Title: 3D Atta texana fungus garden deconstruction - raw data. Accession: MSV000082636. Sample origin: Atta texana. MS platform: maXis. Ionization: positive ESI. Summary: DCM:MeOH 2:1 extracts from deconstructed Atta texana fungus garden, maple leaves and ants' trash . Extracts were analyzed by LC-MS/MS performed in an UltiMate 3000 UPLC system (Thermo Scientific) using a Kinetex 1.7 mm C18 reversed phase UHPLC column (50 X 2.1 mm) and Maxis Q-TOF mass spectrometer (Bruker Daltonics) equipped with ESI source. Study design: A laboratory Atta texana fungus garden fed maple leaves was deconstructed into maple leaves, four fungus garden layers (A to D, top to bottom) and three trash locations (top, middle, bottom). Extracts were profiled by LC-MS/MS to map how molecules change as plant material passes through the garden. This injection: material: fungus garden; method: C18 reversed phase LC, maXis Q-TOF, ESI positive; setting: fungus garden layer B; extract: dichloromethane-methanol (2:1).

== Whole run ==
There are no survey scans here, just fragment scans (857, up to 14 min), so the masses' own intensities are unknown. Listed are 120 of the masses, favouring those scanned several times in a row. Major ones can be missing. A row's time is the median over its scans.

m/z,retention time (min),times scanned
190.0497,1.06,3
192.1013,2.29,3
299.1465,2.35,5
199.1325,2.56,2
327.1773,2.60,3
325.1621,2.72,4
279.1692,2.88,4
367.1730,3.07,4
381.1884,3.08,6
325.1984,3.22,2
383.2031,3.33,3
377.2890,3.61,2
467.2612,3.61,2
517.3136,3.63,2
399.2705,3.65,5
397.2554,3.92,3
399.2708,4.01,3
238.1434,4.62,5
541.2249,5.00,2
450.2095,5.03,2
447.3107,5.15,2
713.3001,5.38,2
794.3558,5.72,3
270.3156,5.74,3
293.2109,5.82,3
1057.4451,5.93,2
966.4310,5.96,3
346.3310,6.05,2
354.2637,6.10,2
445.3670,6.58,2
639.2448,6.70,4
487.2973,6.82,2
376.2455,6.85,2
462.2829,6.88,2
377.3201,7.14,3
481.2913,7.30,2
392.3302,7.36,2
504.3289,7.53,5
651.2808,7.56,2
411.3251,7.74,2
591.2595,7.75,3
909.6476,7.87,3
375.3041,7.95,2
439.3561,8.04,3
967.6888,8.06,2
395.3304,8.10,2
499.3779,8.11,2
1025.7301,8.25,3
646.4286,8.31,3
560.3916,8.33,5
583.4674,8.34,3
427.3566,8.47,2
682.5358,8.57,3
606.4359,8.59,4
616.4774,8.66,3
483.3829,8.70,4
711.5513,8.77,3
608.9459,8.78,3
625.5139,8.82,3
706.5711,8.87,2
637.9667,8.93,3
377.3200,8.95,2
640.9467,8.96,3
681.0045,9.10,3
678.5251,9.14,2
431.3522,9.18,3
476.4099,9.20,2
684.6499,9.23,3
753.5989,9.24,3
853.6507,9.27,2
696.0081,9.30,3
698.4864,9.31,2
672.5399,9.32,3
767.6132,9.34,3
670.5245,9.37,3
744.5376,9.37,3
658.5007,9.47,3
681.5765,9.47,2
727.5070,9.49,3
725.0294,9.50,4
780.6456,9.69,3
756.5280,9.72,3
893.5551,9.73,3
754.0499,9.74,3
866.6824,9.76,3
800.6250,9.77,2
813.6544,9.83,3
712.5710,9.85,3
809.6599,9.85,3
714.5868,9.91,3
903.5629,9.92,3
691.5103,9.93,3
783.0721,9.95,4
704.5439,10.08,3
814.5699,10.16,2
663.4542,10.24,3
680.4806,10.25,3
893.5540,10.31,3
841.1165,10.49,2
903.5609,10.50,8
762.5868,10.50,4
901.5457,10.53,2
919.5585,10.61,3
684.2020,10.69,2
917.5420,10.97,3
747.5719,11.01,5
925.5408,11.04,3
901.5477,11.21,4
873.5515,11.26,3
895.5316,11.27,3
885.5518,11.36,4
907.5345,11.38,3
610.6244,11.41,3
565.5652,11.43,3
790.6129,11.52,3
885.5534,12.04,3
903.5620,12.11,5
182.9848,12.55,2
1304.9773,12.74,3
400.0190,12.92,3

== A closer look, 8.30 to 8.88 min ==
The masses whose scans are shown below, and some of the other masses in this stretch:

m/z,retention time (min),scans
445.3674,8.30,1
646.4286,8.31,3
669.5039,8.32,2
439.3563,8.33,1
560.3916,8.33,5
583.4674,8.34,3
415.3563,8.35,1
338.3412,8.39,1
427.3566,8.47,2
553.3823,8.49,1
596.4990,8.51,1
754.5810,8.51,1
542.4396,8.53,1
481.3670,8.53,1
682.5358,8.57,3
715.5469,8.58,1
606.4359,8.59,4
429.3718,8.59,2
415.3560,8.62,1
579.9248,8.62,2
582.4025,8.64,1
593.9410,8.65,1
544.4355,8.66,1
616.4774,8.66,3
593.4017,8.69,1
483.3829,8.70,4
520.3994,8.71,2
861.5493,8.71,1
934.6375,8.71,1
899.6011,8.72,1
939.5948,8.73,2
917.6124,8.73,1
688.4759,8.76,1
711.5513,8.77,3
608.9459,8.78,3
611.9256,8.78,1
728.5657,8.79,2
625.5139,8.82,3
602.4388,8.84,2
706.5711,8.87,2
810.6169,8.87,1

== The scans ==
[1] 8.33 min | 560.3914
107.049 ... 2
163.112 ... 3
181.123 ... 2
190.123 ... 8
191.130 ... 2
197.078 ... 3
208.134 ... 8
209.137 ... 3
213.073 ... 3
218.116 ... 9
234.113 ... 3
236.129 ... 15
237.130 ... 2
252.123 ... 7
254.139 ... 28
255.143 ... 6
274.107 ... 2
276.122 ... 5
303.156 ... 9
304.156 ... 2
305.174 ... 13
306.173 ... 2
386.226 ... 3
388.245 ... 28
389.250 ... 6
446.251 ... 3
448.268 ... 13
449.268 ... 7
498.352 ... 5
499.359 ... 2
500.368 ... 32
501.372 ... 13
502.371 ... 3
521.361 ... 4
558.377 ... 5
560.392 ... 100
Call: Likely formula C31H55NO6 ([M+Na]+, ion C31H55NNaO6+). Estimated probability 0.84.
Peak formulas, by exact mass: 107.049 C7H7O+; 163.112 C11H15O+; 181.123 C11H17O2+; 190.123 C12H16NO+; 197.078 C8H14NaO4+; 208.134 C12H18NO2+; 213.073 C8H14NaO5+; 218.116 C11H17NNaO2+; 234.113 C13H16NO3+; 252.123 C13H18NO4+; 254.139 C13H20NO4+; 276.122 C15H18NO4+; 303.156 C16H24NaO4+; 388.245 C21H35NNaO4+; 446.251 C23H37NNaO6+; 448.268 C23H39NNaO6+; 560.392 C31H55NNaO6+ precursor

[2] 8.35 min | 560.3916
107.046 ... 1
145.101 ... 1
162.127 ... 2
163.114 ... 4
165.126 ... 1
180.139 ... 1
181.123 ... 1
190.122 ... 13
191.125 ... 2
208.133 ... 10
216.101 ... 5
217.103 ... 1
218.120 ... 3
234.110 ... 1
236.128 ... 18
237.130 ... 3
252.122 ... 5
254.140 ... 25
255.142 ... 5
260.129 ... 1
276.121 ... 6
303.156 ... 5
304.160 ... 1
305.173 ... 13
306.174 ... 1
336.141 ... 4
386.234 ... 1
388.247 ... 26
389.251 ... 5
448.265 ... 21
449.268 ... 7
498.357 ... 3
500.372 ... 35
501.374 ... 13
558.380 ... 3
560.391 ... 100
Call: Likely formula C31H55NO6 ([M+Na]+, ion C31H55NNaO6+). Estimated probability 0.84.
Peak formulas, by exact mass: 162.127 C11H16N+; 181.123 C11H17O2+; 190.122 C12H16NO+; 208.133 C12H18NO2+; 236.128 C13H18NO3+; 252.122 C13H18NO4+; 254.140 C13H20NO4+; 276.121 C13H19NNaO4+; 303.156 C16H24NaO4+; 336.141 C15H23NNaO6+; 388.247 C21H35NNaO4+; 448.265 C23H39NNaO6+; 500.372 C29H51NNaO4+ (C2H4O2 lost); 560.391 C31H55NNaO6+ precursor

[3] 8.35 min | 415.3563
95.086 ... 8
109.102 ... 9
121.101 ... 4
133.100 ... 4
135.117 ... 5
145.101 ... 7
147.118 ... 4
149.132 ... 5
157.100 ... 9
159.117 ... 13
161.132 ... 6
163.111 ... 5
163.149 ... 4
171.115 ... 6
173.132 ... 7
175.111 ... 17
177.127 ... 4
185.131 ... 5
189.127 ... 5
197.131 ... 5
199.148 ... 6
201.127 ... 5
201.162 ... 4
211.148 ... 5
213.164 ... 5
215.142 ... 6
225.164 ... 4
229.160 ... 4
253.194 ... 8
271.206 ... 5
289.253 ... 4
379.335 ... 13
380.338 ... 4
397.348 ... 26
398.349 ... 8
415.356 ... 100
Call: Likely formula C28H46O2 ([M+H]+, ion C28H47O2+). Estimated probability 0.82.
Peak formulas, by exact mass: 95.086 C7H11+; 121.101 C9H13+; 135.117 C10H15+; 145.101 C11H13+; 147.118 C11H15+; 149.132 C11H17+; 157.100 C12H13+; 159.117 C12H15+; 161.132 C12H17+; 163.149 C12H19+; 173.132 C13H17+; 175.111 C12H15O+; 177.127 C12H17O+; 189.127 C13H17O+; 197.131 C15H17+; 199.148 C15H19+; 201.127 C14H17O+; 211.148 C16H19+; 213.164 C16H21+; 225.164 C17H21+; 229.160 C16H21O+; 271.206 C19H27O+; 289.253 C20H33O+; 379.335 C28H43+ (2 H2O lost); 397.348 C28H45O+ (H2O lost); 415.356 C28H47O2+ precursor
Candidates for C28H46O2 [M+H]+, with the chance of each: 17% CC(C)C(C)CCC(C)C1CCC2C3C(C=O)=C4CC(O)CCC4(C)C3CCC12C; 12% 7-Ketocampesterol, CC(C)C(C)CCC(C)C1CCC2C3C(=O)C=C4CC(O)CCC4(C)C3CCC12C; 3% CCC(CCCC1CCC2C3C(=O)C=C4CC(O)CCC4(C)C3CCC12C)C(C)C; 68% other

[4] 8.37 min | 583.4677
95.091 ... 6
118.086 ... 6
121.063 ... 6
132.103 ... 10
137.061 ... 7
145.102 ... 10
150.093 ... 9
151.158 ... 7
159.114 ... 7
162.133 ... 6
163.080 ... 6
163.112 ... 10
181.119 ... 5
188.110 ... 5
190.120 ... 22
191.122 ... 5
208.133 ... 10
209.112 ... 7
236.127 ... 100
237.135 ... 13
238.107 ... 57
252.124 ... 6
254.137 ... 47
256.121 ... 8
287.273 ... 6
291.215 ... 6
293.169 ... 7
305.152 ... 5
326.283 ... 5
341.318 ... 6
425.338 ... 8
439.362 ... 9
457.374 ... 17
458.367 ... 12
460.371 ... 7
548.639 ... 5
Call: Fragments with one fitting formula: 163.112 C11H15O+, 145.102 C11H13+, 118.086 C5H12NO2+.

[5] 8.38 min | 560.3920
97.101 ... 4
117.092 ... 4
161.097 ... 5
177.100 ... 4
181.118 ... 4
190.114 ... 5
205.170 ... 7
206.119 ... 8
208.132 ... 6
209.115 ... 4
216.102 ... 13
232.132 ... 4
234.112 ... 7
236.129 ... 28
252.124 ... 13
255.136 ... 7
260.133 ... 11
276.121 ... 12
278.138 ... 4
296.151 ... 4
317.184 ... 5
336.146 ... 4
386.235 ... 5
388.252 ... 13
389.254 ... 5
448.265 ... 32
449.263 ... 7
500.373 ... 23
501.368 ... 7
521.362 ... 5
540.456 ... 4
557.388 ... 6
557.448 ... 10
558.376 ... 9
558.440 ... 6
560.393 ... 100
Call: Likely formula C31H55NO6 ([M+Na]+, ion C31H55NNaO6+). A better scan would help confirm this. Estimated probability 0.78.
Peak formulas, by exact mass: 97.101 C7H13+; 161.097 C11H13O+; 208.132 C12H18NO2+; 209.115 C10H18NaO3+; 216.102 C13H14NO2+; 232.132 C14H18NO2+; 234.112 C13H16NO3+; 236.129 C13H18NO3+; 252.124 C13H18NO4+; 255.136 C15H20NaO2+; 276.121 C13H19NNaO4+; 278.138 C15H20NO4+; 448.265 C23H39NNaO6+; 560.393 C31H55NNaO6+ precursor

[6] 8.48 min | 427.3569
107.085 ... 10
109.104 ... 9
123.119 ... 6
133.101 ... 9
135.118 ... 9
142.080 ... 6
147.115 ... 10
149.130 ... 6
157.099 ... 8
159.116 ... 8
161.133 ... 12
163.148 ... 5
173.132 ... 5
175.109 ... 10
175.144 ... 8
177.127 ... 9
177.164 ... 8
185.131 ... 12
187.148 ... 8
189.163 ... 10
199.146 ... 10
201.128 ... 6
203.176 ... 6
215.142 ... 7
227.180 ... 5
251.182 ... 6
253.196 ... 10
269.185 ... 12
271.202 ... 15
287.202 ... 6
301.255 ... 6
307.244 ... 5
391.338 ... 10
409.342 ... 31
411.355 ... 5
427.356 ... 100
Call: The ion is C29H47O2+.

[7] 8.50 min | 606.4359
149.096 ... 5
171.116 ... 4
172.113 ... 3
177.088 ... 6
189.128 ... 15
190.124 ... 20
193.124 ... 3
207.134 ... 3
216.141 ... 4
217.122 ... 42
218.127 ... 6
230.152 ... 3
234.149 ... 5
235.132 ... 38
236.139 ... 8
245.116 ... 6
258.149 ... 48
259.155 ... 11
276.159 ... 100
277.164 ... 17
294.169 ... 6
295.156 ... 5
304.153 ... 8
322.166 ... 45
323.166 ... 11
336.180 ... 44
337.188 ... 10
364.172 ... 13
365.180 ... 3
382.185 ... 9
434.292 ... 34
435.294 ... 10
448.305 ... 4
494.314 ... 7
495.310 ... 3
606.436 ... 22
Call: Ion formula probably C35H60NO7+. A better scan would help confirm this. Estimated probability 0.71.
Peak formulas, by exact mass: 149.096 C10H13O+; 190.124 C12H16NO+; 217.122 C14H17O2+; 234.149 C14H20NO2+; 235.132 C14H19O3+; 245.116 C15H17O3+; 258.149 C16H20NO2+; 276.159 C16H22NO3+; 294.169 C16H24NO4+; 304.153 C17H22NO4+; 322.166 C17H24NO5+; 336.180 C18H26NO5+; 382.185 C19H28NO7+; 434.292 C25H40NO5+; 606.436 C35H60NO7+ precursor

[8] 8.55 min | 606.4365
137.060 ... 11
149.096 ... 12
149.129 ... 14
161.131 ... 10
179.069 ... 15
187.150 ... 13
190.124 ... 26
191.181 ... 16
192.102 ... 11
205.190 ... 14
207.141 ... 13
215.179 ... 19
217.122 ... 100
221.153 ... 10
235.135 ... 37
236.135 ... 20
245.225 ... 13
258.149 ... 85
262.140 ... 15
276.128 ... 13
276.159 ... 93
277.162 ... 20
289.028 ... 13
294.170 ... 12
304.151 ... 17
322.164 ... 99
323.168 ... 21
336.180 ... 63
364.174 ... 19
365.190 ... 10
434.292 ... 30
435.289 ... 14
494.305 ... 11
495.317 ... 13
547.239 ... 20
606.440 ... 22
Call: Ion formula probably C35H60NO7+. A better scan would help confirm this. Estimated probability 0.75.
Peak formulas, by exact mass: 137.060 C8H9O2+; 149.096 C10H13O+; 179.069 C10H11O3+; 192.102 C11H14NO2+; 215.179 C16H23+; 217.122 C14H17O2+; 221.153 C14H21O2+; 235.135 C17H17N+•; 258.149 C16H20NO2+; 276.159 C16H22NO3+; 294.170 C16H24NO4+; 322.164 C17H24NO5+; 336.180 C18H26NO5+; 364.174 C19H26NO6+; 434.292 C25H40NO5+; 495.317 C27H45NO7+•; 606.440 C35H60NO7+ precursor

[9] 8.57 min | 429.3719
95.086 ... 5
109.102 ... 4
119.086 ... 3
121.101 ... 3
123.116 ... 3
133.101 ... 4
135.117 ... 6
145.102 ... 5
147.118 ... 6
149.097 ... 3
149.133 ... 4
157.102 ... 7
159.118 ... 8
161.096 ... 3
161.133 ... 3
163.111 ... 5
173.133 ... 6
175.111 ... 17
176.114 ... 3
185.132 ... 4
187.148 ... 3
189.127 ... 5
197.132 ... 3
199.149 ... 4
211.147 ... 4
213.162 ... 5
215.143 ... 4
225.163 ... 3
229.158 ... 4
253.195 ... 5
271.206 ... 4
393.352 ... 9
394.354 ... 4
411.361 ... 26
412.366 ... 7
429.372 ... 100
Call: [M+H]+ of C29H48O2; a weak lead is CCC(CCC(C)C1CCC2C3C(=O)C=C4CC(O)CCC4(C)C3CCC12C)C(C)C or something close to it. Estimated probability 0.51.
Peak formulas, by exact mass: 95.086 C7H11+; 109.102 C8H13+; 119.086 C9H11+; 121.101 C9H13+; 123.116 C9H15+; 133.101 C10H13+; 135.117 C10H15+; 145.102 C11H13+; 149.133 C11H17+; 157.102 C12H13+; 159.118 C12H15+; 161.096 C11H13O+; 161.133 C12H17+; 163.111 C11H15O+; 173.133 C13H17+; 175.111 C12H15O+; 185.132 C14H17+; 187.148 C14H19+; 189.127 C13H17O+; 197.132 C15H17+; 199.149 C15H19+; 215.143 C15H19O+; 225.163 C17H21+; 229.158 C16H21O+; 271.206 C19H27O+; 393.352 C29H45+ (2 H2O lost); 411.361 C29H47O+ (H2O lost); 429.372 C29H49O2+ precursor
Candidates for C29H48O2 [M+H]+, with the chance of each: 24% CCC(CCC(C)C1CCC2C3C(=O)C=C4CC(O)CCC4(C)C3CCC12C)C(C)C; 10% 6alpha-hydroxystigmast-4-en-3-one, CCC(CCC(C)C1CCC2C3CC(O)C4=CC(=O)CCC4(C)C3CCC12C)C(C)C; 5% CCC(CCC(C)C1CCC2C3C(C=O)=C4CC(O)CCC4(C)C3CCC12C)C(C)C; 61% other

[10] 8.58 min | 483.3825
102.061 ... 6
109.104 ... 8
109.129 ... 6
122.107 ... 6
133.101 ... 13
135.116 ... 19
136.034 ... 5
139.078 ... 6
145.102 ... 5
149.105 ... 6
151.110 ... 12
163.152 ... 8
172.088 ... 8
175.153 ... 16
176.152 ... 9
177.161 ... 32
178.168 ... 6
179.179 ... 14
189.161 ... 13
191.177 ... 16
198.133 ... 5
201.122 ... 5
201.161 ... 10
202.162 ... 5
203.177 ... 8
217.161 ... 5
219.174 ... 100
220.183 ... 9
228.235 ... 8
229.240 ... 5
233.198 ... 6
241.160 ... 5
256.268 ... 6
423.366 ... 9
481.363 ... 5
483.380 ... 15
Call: Ion formula probably C32H51O3+. Estimated probability 0.85.
Peak formulas, by exact mass: 133.101 C10H13+; 135.116 C10H15+; 145.102 C11H13+; 179.179 C13H23+; 219.174 C15H23O+; 483.380 C32H51O3+ precursor

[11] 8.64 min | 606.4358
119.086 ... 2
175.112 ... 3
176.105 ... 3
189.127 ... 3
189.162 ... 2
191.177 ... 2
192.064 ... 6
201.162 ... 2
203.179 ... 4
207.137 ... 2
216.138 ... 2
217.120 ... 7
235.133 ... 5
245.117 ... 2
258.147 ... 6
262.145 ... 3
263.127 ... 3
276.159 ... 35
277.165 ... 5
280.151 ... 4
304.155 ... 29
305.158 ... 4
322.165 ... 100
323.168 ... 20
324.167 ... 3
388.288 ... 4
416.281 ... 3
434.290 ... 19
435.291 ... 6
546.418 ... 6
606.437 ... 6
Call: Ion formula probably C35H60NO7+. A better scan would help confirm this. Estimated probability 0.80.
Peak formulas, by exact mass: 235.133 C14H19O3+; 258.147 C16H20NO2+; 276.159 C16H22NO3+; 304.155 C17H22NO4+; 322.165 C17H24NO5+; 434.290 C25H40NO5+; 546.418 C33H56NO5+ (C2H4O2 lost); 606.437 C35H60NO7+ precursor

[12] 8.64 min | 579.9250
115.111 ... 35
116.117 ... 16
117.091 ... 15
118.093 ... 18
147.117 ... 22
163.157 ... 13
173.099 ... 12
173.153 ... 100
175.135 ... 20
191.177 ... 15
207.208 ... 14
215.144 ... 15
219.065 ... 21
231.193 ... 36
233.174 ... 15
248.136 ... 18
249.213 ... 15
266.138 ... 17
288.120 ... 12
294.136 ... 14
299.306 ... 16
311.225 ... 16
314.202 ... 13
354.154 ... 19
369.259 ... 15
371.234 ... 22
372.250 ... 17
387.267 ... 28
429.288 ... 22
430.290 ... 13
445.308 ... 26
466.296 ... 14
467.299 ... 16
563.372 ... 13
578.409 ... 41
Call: Fragments with one fitting formula: 147.117 C11H15+, 117.091 C6H13O2+.

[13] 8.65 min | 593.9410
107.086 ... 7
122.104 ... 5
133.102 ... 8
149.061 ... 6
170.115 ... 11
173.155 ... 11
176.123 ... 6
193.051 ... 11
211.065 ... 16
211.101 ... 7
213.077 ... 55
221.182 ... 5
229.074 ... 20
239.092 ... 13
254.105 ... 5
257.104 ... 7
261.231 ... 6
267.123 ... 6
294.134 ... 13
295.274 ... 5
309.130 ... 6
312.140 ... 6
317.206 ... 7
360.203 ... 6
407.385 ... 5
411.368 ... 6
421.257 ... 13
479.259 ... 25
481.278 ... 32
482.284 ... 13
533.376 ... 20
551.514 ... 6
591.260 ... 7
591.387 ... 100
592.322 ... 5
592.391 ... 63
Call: Fragments with one fitting formula: 133.102 C10H13+, 107.086 C8H11+.

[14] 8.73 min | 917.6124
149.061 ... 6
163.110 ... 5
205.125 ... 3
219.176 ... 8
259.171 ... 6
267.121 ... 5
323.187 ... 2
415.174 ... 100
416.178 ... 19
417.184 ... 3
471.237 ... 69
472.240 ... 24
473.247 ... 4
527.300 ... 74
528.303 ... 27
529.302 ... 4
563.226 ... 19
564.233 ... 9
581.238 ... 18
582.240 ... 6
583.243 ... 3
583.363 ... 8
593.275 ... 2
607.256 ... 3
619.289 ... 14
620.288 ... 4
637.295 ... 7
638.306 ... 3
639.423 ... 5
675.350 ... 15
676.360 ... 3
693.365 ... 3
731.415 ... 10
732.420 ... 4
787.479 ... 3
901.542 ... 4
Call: [M+H]+ of C56H84O10; best candidate, uncertain: CC(C)(C)c1cc(CCC(=O)OCC(CO)(COC(=O)CCc2cc(C(C)(C)C)c(O)c(C(C)(C)C)c2)COC(=O)CCc2cc(C(C)(C)C)c(O)c(C(C)(C)C)c2)cc(C(C)(C)C)c1O. A better scan would help confirm this. Estimated probability 0.60.
Peak formulas, by exact mass: 415.174 C23H27O7+; 471.237 C27H35O7+; 527.300 C31H43O7+; 563.226 C32H35O9+; 581.238 C32H37O10+; 583.363 C35H51O7+; 619.289 C36H43O9+; 639.423 C39H59O7+; 675.350 C40H51O9+; 731.415 C44H59O9+
Candidates for C56H84O10 [M+H]+, with the chance of each: 60% CC(C)(C)c1cc(CCC(=O)OCC(CO)(COC(=O)CCc2cc(C(C)(C)C)c(O)c(C(C)(C)C)c2)COC(=O)CCc2cc(C(C)(C)C)c(O)c(C(C)(C)C)c2)cc(C(C)(C)C)c1O; 40% other

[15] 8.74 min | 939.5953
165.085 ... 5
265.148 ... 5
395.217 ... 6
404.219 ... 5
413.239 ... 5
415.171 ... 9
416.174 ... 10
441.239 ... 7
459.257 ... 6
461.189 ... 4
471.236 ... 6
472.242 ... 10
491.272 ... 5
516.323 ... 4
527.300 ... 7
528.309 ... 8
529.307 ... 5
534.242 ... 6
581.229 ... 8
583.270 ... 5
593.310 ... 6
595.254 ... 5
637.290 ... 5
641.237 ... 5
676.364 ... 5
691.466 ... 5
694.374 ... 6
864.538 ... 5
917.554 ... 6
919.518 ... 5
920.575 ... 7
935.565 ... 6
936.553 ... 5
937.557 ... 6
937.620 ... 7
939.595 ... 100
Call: Elutes with scan 14, and the two masses fit one molecule, C56H84O10, as [M+H]+ there and [M+Na]+ here. [M+Na]+ of C56H84O10; best candidate, uncertain: CC(C)(C)c1cc(CCC(=O)OCC(CO)(COC(=O)CCc2cc(C(C)(C)C)c(O)c(C(C)(C)C)c2)COC(=O)CCc2cc(C(C)(C)C)c(O)c(C(C)(C)C)c2)cc(C(C)(C)C)c1O. Another ion of the same compound would help confirm this. Estimated probability 0.58.
Peak formulas, by exact mass: 413.239 C18H37O10+; 441.239 C28H34NaO3+; 472.242 C25H37NaO7+•; 528.309 C31H44O7+•; 529.307 C36H42NaO2+; 534.242 C26H39NaO10+•; 694.374 C40H54O10+•; 939.595 C56H84NaO10+ precursor

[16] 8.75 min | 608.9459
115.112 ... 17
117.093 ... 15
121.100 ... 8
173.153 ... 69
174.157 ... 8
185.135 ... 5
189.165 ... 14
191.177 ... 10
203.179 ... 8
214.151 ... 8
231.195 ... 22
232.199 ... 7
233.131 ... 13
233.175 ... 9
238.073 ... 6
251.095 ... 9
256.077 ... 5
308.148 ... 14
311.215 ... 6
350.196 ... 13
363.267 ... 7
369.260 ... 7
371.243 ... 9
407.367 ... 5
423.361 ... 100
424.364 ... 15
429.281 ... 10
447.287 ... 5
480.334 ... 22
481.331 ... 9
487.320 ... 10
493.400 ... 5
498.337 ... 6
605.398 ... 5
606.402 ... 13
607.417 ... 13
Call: Fragments with one fitting formula: 121.100 C9H13+, 115.112 C7H15O+.

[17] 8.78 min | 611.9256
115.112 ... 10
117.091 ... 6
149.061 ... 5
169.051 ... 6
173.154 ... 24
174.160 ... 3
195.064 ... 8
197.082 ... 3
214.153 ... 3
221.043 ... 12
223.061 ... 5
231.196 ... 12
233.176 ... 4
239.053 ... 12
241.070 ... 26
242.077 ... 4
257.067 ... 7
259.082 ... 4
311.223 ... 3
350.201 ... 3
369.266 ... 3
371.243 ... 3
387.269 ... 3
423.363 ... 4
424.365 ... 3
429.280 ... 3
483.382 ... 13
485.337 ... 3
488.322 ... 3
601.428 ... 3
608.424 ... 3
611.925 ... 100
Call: Fragments with one fitting formula: 173.154 C10H21O2+, 115.112 C7H15O+.

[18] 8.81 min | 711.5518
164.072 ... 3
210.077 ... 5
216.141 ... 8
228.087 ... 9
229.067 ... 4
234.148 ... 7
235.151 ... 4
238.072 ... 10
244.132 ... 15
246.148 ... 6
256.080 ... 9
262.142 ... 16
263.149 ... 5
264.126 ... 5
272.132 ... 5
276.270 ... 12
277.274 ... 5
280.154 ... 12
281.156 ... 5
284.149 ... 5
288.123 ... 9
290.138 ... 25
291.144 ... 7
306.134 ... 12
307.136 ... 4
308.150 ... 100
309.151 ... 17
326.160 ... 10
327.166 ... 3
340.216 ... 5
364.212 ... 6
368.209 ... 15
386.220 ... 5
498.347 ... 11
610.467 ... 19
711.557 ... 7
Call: Formula candidates: C40H75N2O8+, score 0.31.

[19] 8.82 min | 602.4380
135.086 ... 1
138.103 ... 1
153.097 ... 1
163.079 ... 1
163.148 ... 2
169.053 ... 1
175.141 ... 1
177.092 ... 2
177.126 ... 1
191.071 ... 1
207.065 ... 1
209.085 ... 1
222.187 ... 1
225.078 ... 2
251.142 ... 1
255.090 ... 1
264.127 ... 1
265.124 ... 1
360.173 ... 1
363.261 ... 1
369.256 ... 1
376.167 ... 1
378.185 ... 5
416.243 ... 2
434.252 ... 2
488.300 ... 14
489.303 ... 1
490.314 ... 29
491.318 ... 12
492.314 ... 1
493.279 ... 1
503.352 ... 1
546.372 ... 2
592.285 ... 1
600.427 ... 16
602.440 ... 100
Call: Ion formula probably C34H61NNaO6+. A better scan would help confirm this. Estimated probability 0.82.
Peak formulas, by exact mass: 163.148 C12H19+; 177.092 C11H13O2+; 177.126 C12H17O+; 207.065 C11H11O4+; 434.252 C22H37NNaO6+; 488.300 C26H43NNaO6+; 490.314 C26H45NNaO6+; 602.440 C34H61NNaO6+ precursor

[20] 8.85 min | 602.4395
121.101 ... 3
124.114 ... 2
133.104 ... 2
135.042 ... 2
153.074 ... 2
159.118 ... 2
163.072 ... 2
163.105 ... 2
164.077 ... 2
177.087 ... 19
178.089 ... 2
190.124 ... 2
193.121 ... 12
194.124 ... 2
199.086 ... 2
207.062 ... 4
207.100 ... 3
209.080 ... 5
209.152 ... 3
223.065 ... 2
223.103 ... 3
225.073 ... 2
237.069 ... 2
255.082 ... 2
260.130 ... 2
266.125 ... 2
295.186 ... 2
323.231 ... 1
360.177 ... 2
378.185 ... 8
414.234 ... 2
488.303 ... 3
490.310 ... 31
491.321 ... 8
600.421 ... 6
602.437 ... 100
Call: Ion formula probably C34H61NNaO6+. A better scan would help confirm this.

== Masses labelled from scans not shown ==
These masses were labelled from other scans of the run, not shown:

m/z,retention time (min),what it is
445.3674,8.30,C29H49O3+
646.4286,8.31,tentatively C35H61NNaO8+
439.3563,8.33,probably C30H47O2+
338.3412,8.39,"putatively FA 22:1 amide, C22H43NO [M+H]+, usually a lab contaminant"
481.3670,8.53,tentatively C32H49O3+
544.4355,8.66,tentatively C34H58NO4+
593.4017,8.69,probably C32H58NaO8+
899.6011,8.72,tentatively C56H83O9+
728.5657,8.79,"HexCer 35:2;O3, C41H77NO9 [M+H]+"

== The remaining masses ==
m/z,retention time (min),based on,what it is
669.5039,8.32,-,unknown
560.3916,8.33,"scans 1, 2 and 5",probably C31H55NO6 [M+Na]+
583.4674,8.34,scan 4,unknown
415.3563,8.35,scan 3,probably C28H46O2 [M+H]+
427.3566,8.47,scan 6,probably C29H47O2+
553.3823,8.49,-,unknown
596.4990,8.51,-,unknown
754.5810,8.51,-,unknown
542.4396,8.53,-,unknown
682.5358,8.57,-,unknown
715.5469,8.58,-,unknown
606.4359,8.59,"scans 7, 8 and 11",tentatively C35H60NO7+
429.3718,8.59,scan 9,"tentatively CCC(CCC(C)C1CCC2C3C(=O)C=C4CC(O)CCC4(C)C3CCC12C)C(C)C or an isomer, C29H48O2 [M+H]+"
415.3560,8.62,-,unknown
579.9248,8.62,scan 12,unknown
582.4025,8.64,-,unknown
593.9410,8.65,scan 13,unknown
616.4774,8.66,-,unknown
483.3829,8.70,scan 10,tentatively C32H51O3+
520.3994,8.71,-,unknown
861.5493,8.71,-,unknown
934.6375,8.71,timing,"probably [M+NH4]+ of the molecule that gives 917.6124 (C56H84O10), usually a lab contaminant"
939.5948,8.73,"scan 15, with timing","probably [M+Na]+ of the molecule that gives 917.6124 (C56H84O10), usually a lab contaminant"
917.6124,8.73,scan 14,"tentatively CC(C)(C)c1cc(CCC(=O)OCC(CO)(COC(=O)CCc2cc(C(C)(C)C)c(O)c(C(C)(C)C)c2)COC(=O)CCc2cc(C(C)(C)C)c(O)c(C(C)(C)C)c2)cc(C(C)(C)C)c1O, C56H84O10 [M+H]+, usually a lab contaminant"
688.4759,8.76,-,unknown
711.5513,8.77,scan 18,unknown
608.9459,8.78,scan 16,unknown
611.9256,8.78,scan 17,unknown
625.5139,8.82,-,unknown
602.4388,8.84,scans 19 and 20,tentatively C34H61NNaO6+
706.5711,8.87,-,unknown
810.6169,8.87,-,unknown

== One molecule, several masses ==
- At 8.73 min, 3 masses probably come from one molecule, tentatively CC(C)(C)c1cc(CCC(=O)OCC(CO)(COC(=O)CCc2cc(C(C)(C)C)c(O)c(C(C)(C)C)c2)COC(=O)CCc2cc(C(C)(C)C)c(O)c(C(C)(C)C)c2)cc(C(C)(C)C)c1O (C56H84O10), usually a lab contaminant: 917.6124 [M+H]+, 939.5948 [M+Na]+ and 934.6375 [M+NH4]+.